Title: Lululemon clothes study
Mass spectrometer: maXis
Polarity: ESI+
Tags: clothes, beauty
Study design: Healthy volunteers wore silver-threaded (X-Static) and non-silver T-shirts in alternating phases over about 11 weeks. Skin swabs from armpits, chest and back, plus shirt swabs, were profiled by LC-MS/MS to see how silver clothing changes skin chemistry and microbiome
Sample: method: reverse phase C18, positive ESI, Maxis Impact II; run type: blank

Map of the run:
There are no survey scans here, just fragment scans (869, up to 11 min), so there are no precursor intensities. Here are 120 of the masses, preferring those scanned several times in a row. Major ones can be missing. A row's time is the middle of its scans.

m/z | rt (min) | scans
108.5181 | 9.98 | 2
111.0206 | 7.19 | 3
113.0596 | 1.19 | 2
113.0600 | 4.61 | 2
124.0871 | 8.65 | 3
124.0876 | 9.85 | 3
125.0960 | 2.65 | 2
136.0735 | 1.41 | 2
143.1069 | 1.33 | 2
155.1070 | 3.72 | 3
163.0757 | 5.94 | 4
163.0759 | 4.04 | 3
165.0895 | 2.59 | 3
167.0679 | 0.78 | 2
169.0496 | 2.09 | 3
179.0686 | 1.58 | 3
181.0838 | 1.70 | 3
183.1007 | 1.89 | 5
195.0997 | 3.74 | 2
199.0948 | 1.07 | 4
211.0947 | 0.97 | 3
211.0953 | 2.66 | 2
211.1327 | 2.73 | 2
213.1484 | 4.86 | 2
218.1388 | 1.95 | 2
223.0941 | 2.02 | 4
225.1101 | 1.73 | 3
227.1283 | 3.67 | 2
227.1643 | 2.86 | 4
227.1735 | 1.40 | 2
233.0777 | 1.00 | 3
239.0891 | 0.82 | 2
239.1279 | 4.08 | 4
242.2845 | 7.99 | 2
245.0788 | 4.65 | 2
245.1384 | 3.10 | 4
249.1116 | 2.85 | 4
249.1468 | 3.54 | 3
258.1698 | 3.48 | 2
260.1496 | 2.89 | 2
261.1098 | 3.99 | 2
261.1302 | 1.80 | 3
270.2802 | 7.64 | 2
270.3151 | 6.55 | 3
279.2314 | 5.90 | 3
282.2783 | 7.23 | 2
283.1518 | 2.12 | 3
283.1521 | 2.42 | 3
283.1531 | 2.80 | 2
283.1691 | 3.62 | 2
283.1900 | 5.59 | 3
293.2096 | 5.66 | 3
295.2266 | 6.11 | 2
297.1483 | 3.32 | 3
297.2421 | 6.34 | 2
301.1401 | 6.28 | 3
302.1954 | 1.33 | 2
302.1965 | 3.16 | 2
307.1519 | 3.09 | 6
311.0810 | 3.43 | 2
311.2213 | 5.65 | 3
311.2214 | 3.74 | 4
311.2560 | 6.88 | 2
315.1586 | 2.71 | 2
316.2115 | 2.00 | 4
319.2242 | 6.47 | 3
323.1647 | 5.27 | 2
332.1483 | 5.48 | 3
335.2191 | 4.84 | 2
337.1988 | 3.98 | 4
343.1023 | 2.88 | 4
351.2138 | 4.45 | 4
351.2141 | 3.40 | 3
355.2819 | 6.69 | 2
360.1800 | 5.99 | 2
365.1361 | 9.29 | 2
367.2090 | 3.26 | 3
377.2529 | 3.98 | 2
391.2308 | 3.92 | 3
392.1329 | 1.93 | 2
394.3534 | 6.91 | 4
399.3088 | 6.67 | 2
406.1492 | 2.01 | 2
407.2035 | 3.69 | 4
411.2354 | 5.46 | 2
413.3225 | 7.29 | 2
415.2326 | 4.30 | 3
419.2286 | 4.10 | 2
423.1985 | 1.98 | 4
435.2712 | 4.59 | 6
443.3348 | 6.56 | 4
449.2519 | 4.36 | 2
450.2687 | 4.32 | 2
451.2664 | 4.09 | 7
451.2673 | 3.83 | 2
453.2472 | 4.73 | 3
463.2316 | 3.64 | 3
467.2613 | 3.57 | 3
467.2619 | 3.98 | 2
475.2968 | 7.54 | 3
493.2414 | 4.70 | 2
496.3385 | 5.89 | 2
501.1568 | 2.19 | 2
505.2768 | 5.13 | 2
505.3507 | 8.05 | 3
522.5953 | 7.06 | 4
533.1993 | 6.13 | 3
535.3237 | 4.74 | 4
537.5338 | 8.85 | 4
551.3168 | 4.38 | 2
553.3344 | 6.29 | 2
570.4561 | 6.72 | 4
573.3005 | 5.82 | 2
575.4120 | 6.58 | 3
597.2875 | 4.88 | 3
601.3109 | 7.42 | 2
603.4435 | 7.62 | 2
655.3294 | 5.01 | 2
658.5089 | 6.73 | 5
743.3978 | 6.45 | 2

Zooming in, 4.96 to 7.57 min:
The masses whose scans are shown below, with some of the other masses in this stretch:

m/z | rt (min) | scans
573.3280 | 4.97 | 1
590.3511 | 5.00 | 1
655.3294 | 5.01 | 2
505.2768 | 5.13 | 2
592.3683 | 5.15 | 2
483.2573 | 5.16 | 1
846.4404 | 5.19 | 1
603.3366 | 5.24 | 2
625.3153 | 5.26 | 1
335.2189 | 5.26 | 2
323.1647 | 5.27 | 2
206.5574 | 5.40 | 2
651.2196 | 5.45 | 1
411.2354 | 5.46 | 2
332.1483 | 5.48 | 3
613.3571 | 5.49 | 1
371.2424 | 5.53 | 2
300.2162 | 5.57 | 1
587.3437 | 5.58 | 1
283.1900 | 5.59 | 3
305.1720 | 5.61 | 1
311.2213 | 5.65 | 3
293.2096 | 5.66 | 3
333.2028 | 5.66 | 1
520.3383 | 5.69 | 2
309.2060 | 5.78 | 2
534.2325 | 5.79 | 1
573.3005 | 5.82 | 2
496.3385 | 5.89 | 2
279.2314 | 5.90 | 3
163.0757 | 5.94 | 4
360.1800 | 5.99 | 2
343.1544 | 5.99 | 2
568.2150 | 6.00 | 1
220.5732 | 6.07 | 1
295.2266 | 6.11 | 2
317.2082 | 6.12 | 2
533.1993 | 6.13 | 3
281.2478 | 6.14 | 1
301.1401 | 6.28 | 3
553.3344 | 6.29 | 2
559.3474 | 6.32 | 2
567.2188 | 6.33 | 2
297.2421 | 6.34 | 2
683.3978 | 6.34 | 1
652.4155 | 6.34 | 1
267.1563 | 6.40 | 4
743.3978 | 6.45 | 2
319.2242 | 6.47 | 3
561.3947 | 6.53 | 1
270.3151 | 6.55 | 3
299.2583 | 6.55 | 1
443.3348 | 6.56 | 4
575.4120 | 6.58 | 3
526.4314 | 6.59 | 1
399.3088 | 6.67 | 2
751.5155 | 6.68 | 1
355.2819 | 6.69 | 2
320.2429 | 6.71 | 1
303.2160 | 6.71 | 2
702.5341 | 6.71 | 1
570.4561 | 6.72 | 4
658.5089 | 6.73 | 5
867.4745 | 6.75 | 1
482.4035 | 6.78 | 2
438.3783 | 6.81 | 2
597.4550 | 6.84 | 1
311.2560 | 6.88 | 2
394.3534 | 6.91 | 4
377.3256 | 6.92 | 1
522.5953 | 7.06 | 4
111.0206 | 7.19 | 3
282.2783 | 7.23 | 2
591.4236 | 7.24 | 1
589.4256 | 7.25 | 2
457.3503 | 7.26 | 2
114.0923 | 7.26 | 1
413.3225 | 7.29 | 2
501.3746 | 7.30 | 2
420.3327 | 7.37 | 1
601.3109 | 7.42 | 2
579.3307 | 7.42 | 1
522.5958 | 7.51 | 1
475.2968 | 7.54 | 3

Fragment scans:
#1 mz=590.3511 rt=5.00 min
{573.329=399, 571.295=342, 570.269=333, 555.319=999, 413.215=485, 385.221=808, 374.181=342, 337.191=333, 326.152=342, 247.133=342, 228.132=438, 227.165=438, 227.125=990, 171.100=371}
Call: Ion formula probably C29H52NO11+. A better scan would help confirm this. (p = 0.76).
Peak formulas, by exact mass:
  171.100 = C9H15O3+
  227.165 = C13H23O3+
  247.133 = C15H19O3+
  374.181 = C17H28NO8+
  385.221 = C20H33O7+
  413.215 = C21H33O8+
  555.319 = C29H47O10+
  573.329 = C29H49O11+

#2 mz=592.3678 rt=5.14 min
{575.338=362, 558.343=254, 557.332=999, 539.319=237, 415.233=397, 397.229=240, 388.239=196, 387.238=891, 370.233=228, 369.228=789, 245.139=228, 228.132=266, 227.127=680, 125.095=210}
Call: Composition C29H54NO11+; not identified further. (p = 0.96).
Peak formulas, by exact mass:
  125.095 = C8H13O+
  227.127 = C12H19O4+
  245.139 = C12H21O5+
  369.228 = C20H33O6+
  387.238 = C20H35O7+
  415.233 = C21H35O8+
  539.319 = C29H47O9+
  557.332 = C29H49O10+
  575.338 = C29H51O11+

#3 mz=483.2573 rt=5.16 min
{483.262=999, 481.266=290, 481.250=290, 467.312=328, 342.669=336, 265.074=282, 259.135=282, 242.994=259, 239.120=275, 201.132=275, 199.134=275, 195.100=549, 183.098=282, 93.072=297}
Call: Ion formula probably C23H40NaO9+. This ion alone may not settle the call.

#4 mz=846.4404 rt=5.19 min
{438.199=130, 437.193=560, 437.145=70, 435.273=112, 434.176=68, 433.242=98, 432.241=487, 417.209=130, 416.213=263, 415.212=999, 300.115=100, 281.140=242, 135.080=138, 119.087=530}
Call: Ion formula probably C48H64NO12+. This ion alone may not settle the call. (p = 0.73).
Peak formulas, by exact mass:
  119.087 = C9H11+
  135.080 = C9H11O+
  281.140 = C15H21O5+
  415.212 = C24H31O6+
  434.176 = C29H24NO3+
  437.145 = C21H25O10+

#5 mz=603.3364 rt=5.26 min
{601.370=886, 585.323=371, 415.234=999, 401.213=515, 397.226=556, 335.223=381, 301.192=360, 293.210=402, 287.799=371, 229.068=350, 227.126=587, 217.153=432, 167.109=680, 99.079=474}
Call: Ion formula probably C30H51O12+.
Peak formulas, by exact mass:
  99.079 = C6H11O+
  227.126 = C12H19O4+
  229.068 = C10H13O6+
  293.210 = C18H29O3+
  301.192 = C23H25+
  335.223 = C20H31O4+
  397.226 = C21H33O7+
  401.213 = C20H33O8+
  415.234 = C21H35O8+
  585.323 = C30H49O11+

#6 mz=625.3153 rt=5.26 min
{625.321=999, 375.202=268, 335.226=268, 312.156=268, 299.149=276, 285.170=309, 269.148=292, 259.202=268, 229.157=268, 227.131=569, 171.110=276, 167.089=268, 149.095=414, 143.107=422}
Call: Ion formula probably C30H50NaO12+. This ion alone may not settle the call. (p = 0.90).
Peak formulas, by exact mass:
  143.107 = C8H15O2+
  259.202 = C16H28NaO+
  335.226 = C20H31O4+
  625.321 = C30H50NaO12+ (precursor)

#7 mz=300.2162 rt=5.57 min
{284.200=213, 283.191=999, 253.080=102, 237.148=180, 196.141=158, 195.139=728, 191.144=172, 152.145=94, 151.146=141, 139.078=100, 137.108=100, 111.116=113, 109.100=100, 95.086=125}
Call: Likely formula C16H26O4 ([M+NH4]+, ion C16H30NO4+). (p = 0.91).
Peak formulas, by exact mass:
  95.086 = C7H11+
  109.100 = C8H13+
  111.116 = C8H15+
  152.145 = C10H18N+
  191.144 = C13H19O+
  195.139 = C12H19O2+
  237.148 = C14H21O3+
  283.191 = C16H27O4+

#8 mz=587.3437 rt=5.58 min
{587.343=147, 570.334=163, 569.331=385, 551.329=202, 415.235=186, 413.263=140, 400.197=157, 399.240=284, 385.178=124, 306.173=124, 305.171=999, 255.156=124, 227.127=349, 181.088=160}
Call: Ion formula probably C30H51O11+.
Peak formulas, by exact mass:
  181.088 = C10H13O3+
  227.127 = C12H19O4+
  305.171 = C18H25O4+
  399.240 = C21H35O7+
  415.235 = C21H35O8+
  569.331 = C30H49O10+
  587.343 = C30H51O11+ (precursor)

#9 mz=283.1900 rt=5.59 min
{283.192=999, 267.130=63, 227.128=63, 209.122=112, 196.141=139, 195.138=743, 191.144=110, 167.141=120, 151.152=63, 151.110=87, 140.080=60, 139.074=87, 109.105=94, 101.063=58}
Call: Elutes with scan 7, and the two masses fit one molecule, C16H26O4, as [M+NH4]+ there and [M+H]+ here. So this ion is probably C16H27O4+.
Peak formulas, by exact mass:
  139.074 = C8H11O2+
  151.110 = C10H15O+
  167.141 = C11H19O+
  191.144 = C13H19O+
  195.138 = C12H19O2+
  227.128 = C12H19O4+
  283.192 = C16H27O4+ (precursor)

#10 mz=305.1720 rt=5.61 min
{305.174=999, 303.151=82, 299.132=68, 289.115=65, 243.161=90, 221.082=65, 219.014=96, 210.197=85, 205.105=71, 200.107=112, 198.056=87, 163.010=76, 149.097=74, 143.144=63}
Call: Elutes with scan 7, and together they fit one molecule, C16H26O4, as [M+NH4]+ there and [M+Na]+ here. So this ion is probably C16H26NaO4+.

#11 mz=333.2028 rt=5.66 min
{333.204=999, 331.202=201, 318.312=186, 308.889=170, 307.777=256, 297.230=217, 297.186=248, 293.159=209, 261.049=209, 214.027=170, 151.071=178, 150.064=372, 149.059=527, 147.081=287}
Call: Ion formula probably C18H30NaO4+. This ion alone may not settle the call. Some main peaks are unassigned, so the spectrum may be mixed.

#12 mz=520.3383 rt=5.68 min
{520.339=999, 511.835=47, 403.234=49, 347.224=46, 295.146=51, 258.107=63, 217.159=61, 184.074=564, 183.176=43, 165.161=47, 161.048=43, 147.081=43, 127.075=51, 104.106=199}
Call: [M+H]+ of LPC 18:2, C26H50NO7P (rule-based lipid annotation).
Peak formulas, by exact mass:
  104.106 = C5H14NO+
  127.075 = C7H11O2+
  147.081 = C10H11O+
  183.176 = C12H23O+
  217.159 = C15H21O+
  520.339 = C26H51NO7P+ (precursor)

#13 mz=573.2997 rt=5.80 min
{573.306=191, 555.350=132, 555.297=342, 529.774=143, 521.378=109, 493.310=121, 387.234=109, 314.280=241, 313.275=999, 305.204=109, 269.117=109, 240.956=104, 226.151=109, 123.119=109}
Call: Tentatively the lipid LPI 16:0 (C25H49O12P, [M+H]+). (p = 0.63).
Peak formulas, by exact mass:
  313.275 = C19H37O3+
  387.234 = C20H35O7+
  555.297 = C25H48O11P+
  573.306 = C25H50O12P+ (precursor)

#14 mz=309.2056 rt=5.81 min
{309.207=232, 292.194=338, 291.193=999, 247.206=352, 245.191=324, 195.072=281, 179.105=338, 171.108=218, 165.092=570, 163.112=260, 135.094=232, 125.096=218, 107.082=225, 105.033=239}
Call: Ion formula probably C18H29O4+.

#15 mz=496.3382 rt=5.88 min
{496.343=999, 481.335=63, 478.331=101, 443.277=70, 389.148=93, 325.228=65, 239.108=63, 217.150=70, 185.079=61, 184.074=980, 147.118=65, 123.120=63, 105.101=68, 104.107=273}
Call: Level 3: LPC 16:0 | C24H50NO7P | [M+H]+.
Peak formulas, by exact mass:
  104.107 = C5H14NO+
  147.118 = C11H15+
  478.331 = C24H49NO6P+
  496.343 = C24H51NO7P+ (precursor)

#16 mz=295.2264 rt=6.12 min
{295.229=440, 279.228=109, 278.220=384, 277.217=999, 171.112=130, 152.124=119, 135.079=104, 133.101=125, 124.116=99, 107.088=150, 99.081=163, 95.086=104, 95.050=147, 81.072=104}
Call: Composition C18H31O3+; not identified further. (p = 1.00).
Peak formulas, by exact mass:
  95.050 = C6H7O+
  95.086 = C7H11+
  99.081 = C6H11O+
  133.101 = C10H13+
  135.079 = C9H11O+
  277.217 = C18H29O2+
  295.229 = C18H31O3+ (precursor)

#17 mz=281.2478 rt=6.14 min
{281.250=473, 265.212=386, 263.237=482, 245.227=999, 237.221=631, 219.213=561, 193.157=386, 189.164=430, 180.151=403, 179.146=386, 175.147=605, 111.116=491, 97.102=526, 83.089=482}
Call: Composition C18H33O2+; not identified further. (p = 0.99).
Peak formulas, by exact mass:
  97.102 = C7H13+
  111.116 = C8H15+
  193.157 = C13H21O+
  219.213 = C16H27+
  237.221 = C16H29O+
  245.227 = C18H29+
  263.237 = C18H31O+
  281.250 = C18H33O2+ (precursor)

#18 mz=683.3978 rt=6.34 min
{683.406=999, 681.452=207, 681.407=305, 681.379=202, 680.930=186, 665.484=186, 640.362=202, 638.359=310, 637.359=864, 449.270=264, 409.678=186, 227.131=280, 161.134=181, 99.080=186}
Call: Mass differences fit C2H6O to 637.359.

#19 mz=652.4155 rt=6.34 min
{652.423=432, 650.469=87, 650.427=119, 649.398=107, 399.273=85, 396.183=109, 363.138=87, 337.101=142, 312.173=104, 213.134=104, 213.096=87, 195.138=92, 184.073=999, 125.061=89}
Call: Tentative formulas, best first: C32H63NO10P+ 0.16.

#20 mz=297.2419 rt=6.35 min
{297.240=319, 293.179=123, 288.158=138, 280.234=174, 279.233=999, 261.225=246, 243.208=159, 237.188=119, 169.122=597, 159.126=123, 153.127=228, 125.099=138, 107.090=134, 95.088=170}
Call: Composition C18H33O3+; not identified further. (p = 0.97).
Peak formulas, by exact mass:
  153.127 = C10H17O+
  169.122 = C10H17O2+
  243.208 = C18H27+
  279.233 = C18H31O2+
  297.240 = C18H33O3+ (precursor)

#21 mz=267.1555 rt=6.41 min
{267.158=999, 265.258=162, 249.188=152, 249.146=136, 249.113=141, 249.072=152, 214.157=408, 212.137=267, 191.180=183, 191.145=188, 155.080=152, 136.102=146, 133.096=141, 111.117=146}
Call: Mass differences fit H2O to 249.146. By mass alone: 111.117 C8H15+.

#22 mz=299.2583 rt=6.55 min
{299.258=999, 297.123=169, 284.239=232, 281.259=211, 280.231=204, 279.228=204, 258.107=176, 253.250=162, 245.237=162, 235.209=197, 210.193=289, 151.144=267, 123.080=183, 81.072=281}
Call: Ion formula probably C18H35O3+. A better scan would help confirm this. Some main peaks are unassigned, so the spectrum may be mixed.

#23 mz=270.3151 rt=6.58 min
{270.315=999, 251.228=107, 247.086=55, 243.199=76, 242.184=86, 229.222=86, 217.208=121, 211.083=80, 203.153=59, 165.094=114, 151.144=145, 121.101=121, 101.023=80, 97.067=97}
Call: Ion formula probably C18H40N+. A better scan would help confirm this.

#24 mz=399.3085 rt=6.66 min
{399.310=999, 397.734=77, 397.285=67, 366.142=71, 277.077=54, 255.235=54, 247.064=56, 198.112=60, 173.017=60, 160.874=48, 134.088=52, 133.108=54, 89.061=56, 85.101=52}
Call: Ion formula probably C21H44NaO5+. This ion alone may not settle the call.

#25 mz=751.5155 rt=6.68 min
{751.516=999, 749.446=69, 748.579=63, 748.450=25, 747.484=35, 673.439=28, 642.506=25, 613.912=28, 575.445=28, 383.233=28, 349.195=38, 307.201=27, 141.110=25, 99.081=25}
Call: Ion formula probably C37H76NaO13+. This ion alone may not settle the call.

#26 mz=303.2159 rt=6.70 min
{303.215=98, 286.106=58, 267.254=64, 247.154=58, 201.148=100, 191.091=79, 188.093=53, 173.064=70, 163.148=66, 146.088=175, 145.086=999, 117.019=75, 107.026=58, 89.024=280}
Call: [M+H]+ of C16H30O5; best candidate, uncertain: dibutyl 2-butoxybutanedioate, CCCCOC(=O)CC(OCCCC)C(=O)OCCCC. (p = 0.68).
Candidates for C16H30O5 [M+H]+, with the chance of each:
  dibutyl 2-butoxybutanedioate, CCCCOC(=O)CC(OCCCC)C(=O)OCCCC, p=0.68
  bis(2-methylpropyl) 2-(2-methylpropoxy)butanedioate, CC(C)COC(=O)CC(OCC(C)C)C(=O)OCC(C)C, p=0.03
  other, p=0.29
Peak formulas, by exact mass:
  89.024 = C3H5O3+
  117.019 = C4H5O4+
  145.086 = C7H13O3+
  163.148 = C12H19+
  191.091 = C8H15O5+
  201.148 = C11H21O3+
  247.154 = C12H23O5+
  303.215 = C16H31O5+ (precursor)

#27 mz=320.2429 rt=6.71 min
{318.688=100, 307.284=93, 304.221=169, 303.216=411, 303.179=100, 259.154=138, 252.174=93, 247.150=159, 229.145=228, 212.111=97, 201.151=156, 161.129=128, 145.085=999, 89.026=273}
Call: Appears at about the same time as scan 26, and together they fit one molecule, C16H30O5, as [M+H]+ there and [M+NH4]+ here. That would make the ion C16H34NO5+.
Peak formulas, by exact mass:
  145.085 = C7H13O3+
  303.216 = C16H31O5+

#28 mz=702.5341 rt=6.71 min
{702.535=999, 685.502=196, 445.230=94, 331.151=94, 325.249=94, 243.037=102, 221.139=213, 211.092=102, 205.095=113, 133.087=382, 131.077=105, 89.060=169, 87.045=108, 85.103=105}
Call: Ion formula probably C35H76NO12+. A better scan would help confirm this.

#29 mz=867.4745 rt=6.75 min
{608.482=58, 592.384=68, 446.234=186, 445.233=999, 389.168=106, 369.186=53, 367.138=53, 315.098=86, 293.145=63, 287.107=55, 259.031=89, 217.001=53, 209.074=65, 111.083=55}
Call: Ion formula probably C40H78NaO14P2+. This ion alone may not settle the call. (p = 0.71)

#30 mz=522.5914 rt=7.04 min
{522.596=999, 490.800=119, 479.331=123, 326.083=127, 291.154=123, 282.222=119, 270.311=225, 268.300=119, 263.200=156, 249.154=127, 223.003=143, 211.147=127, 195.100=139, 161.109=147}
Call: Ion formula probably C36H76N+. A better scan would help confirm this. Some main peaks are unassigned, so the spectrum may be mixed.

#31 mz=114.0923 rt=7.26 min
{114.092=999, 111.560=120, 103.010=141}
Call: Ion formula probably C6H12NO+. May be an in-source fragment.

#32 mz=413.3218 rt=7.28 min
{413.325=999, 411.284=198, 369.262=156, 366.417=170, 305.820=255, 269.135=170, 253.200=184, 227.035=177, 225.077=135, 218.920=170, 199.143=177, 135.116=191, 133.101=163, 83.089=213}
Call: Ion formula probably C22H46NaO5+. This ion alone may not settle the call.

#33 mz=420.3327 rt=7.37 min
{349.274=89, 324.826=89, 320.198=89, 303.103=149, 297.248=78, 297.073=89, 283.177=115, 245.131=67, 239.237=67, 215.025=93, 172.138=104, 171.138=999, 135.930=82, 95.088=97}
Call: [M+NH4]+ of C22H42O6; a weak lead is Triethylene glycol bis(2-ethylhexanoate), CCCCC(CC)C(=O)OCCOCCOCCOC(=O)C(CC)CCCC or something close to it. A better scan would help confirm this. (p = 0.69).
Candidates for C22H42O6 [M+NH4]+, with the chance of each:
  Triethylene glycol bis(2-ethylhexanoate), CCCCC(CC)C(=O)OCCOCCOCCOC(=O)C(CC)CCCC, p=0.27
  other, p=0.73
Peak formulas, by exact mass:
  171.138 = C10H19O2+
  239.237 = C16H31O+
  349.274 = C22H37O3+

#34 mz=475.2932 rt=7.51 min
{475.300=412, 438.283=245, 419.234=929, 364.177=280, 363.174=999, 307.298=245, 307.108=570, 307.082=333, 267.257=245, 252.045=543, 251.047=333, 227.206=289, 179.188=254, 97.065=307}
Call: Mass differences fit C4H8 to 419.234.

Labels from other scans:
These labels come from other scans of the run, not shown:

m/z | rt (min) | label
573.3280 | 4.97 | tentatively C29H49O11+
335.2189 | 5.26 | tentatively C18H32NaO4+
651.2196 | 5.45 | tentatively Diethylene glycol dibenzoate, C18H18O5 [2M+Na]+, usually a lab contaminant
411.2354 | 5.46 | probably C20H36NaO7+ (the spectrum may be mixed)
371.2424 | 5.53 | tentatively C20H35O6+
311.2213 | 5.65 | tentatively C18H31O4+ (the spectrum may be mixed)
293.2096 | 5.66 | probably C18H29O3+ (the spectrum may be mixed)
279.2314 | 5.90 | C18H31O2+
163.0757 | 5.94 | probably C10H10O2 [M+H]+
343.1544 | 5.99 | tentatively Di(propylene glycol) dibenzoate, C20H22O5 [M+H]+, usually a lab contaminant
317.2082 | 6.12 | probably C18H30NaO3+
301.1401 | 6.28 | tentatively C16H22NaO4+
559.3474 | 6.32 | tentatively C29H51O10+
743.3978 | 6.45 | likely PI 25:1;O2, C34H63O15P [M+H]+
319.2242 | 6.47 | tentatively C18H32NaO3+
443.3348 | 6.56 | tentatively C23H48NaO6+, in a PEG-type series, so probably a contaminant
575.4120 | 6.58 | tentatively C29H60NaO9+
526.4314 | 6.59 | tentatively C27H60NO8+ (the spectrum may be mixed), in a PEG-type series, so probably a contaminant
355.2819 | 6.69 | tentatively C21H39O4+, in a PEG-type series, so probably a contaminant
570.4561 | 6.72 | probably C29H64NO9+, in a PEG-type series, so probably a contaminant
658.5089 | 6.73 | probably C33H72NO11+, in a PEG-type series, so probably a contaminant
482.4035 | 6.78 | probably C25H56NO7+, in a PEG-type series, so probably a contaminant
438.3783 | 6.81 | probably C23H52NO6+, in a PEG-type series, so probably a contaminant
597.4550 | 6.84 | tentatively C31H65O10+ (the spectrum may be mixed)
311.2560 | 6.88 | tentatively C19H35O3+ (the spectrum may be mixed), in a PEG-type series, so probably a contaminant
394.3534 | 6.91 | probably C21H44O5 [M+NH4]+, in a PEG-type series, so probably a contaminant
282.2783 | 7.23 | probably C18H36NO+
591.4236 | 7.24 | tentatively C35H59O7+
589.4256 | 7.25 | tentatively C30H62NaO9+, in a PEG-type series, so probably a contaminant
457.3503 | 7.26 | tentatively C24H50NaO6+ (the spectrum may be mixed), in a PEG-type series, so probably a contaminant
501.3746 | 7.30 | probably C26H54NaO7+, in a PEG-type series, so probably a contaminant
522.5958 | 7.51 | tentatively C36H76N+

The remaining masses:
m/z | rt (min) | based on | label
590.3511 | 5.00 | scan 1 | tentatively C29H52NO11+
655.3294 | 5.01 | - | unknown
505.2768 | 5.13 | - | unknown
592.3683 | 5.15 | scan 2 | C29H54NO11+
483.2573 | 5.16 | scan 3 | tentatively C23H40NaO9+
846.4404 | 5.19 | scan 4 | tentatively C48H64NO12+
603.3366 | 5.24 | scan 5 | tentatively C30H51O12+
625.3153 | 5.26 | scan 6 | tentatively C30H50NaO12+
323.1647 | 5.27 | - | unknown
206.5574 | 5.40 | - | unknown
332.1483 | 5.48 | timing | probably [M+NH4]+ of the molecule that gives 651.2196 (tentatively Diethylene glycol dibenzoate), usually a lab contaminant
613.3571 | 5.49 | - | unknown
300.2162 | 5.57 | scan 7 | probably C16H26O4 [M+NH4]+
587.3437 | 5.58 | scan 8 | tentatively C30H51O11+
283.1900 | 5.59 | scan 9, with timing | probably [M+H]+ of the molecule that gives 300.2162 (C16H26O4)
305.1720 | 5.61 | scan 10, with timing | probably [M+Na]+ of the molecule that gives 300.2162 (C16H26O4)
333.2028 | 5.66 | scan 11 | tentatively C18H30NaO4+ (the spectrum may be mixed)
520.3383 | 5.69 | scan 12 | LPC 18:2, C26H50NO7P [M+H]+
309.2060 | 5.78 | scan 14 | tentatively C18H29O4+
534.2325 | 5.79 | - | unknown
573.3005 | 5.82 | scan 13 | tentatively LPI 16:0, C25H49O12P [M+H]+
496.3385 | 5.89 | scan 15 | LPC 16:0, C24H50NO7P [M+H]+
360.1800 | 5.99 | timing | probably [M+NH4]+ of the molecule that gives 343.1544 (tentatively Di(propylene glycol) dibenzoate), usually a lab contaminant
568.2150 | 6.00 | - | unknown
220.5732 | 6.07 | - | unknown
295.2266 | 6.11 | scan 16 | C18H31O3+
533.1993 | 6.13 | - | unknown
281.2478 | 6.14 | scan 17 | C18H33O2+
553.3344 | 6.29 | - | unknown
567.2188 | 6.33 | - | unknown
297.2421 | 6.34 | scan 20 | C18H33O3+
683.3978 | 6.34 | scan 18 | unknown
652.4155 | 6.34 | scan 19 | unknown
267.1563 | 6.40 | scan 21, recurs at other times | unknown (perhaps background, or a peak's tail)
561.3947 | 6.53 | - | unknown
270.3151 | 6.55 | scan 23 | tentatively C18H40N+
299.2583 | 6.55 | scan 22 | tentatively C18H35O3+ (the spectrum may be mixed)
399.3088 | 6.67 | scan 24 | tentatively C21H44NaO5+, in a PEG-type series, so probably a contaminant
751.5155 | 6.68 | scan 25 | tentatively C37H76NaO13+
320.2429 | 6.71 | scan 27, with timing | probably [M+NH4]+ of the molecule that gives 303.2160 (tentatively dibutyl 2-butoxybutanedioate), usually a lab contaminant
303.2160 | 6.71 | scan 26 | tentatively dibutyl 2-butoxybutanedioate, C16H30O5 [M+H]+, usually a lab contaminant
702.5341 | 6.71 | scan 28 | tentatively C35H76NO12+, in a PEG-type series, so probably a contaminant
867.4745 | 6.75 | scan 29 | tentatively C40H78NaO14P2+
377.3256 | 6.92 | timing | probably [M+H]+ of the molecule that gives 394.3534 (C21H44O5), in a PEG-type series, so probably a contaminant
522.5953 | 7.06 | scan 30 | tentatively C36H76N+ (the spectrum may be mixed)
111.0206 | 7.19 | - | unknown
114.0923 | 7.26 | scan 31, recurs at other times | tentatively C6H12NO+ (perhaps background, or a peak's tail)
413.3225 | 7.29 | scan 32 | tentatively C22H46NaO5+, in a PEG-type series, so probably a contaminant
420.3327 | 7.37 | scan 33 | tentatively Triethylene glycol bis(2-ethylhexanoate) or an isomer, C22H42O6 [M+NH4]+, usually a lab contaminant
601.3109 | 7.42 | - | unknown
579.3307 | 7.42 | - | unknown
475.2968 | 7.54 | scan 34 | unknown

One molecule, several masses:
- At 5.45 min, 2 masses probably come from one molecule, tentatively Diethylene glycol dibenzoate (C18H18O5), usually a lab contaminant: 651.2196 [2M+Na]+ and 332.1483 [M+NH4]+.
- At 5.57 min, 3 masses probably come from one molecule, C16H26O4: 300.2162 [M+NH4]+, 283.1900 [M+H]+ and 305.1720 [M+Na]+.
- At 5.99 min, 2 masses probably come from one molecule, tentatively Di(propylene glycol) dibenzoate (C20H22O5), usually a lab contaminant: 343.1544 [M+H]+ and 360.1800 [M+NH4]+.
- At 6.71 min, 2 masses probably come from one molecule, tentatively dibutyl 2-butoxybutanedioate (C16H30O5), usually a lab contaminant: 303.2160 [M+H]+ and 320.2429 [M+NH4]+.
- At 6.91 min, 2 masses probably come from one molecule, C21H44O5, in a PEG-type series, so probably a contaminant: 394.3534 [M+NH4]+ and 377.3256 [M+H]+.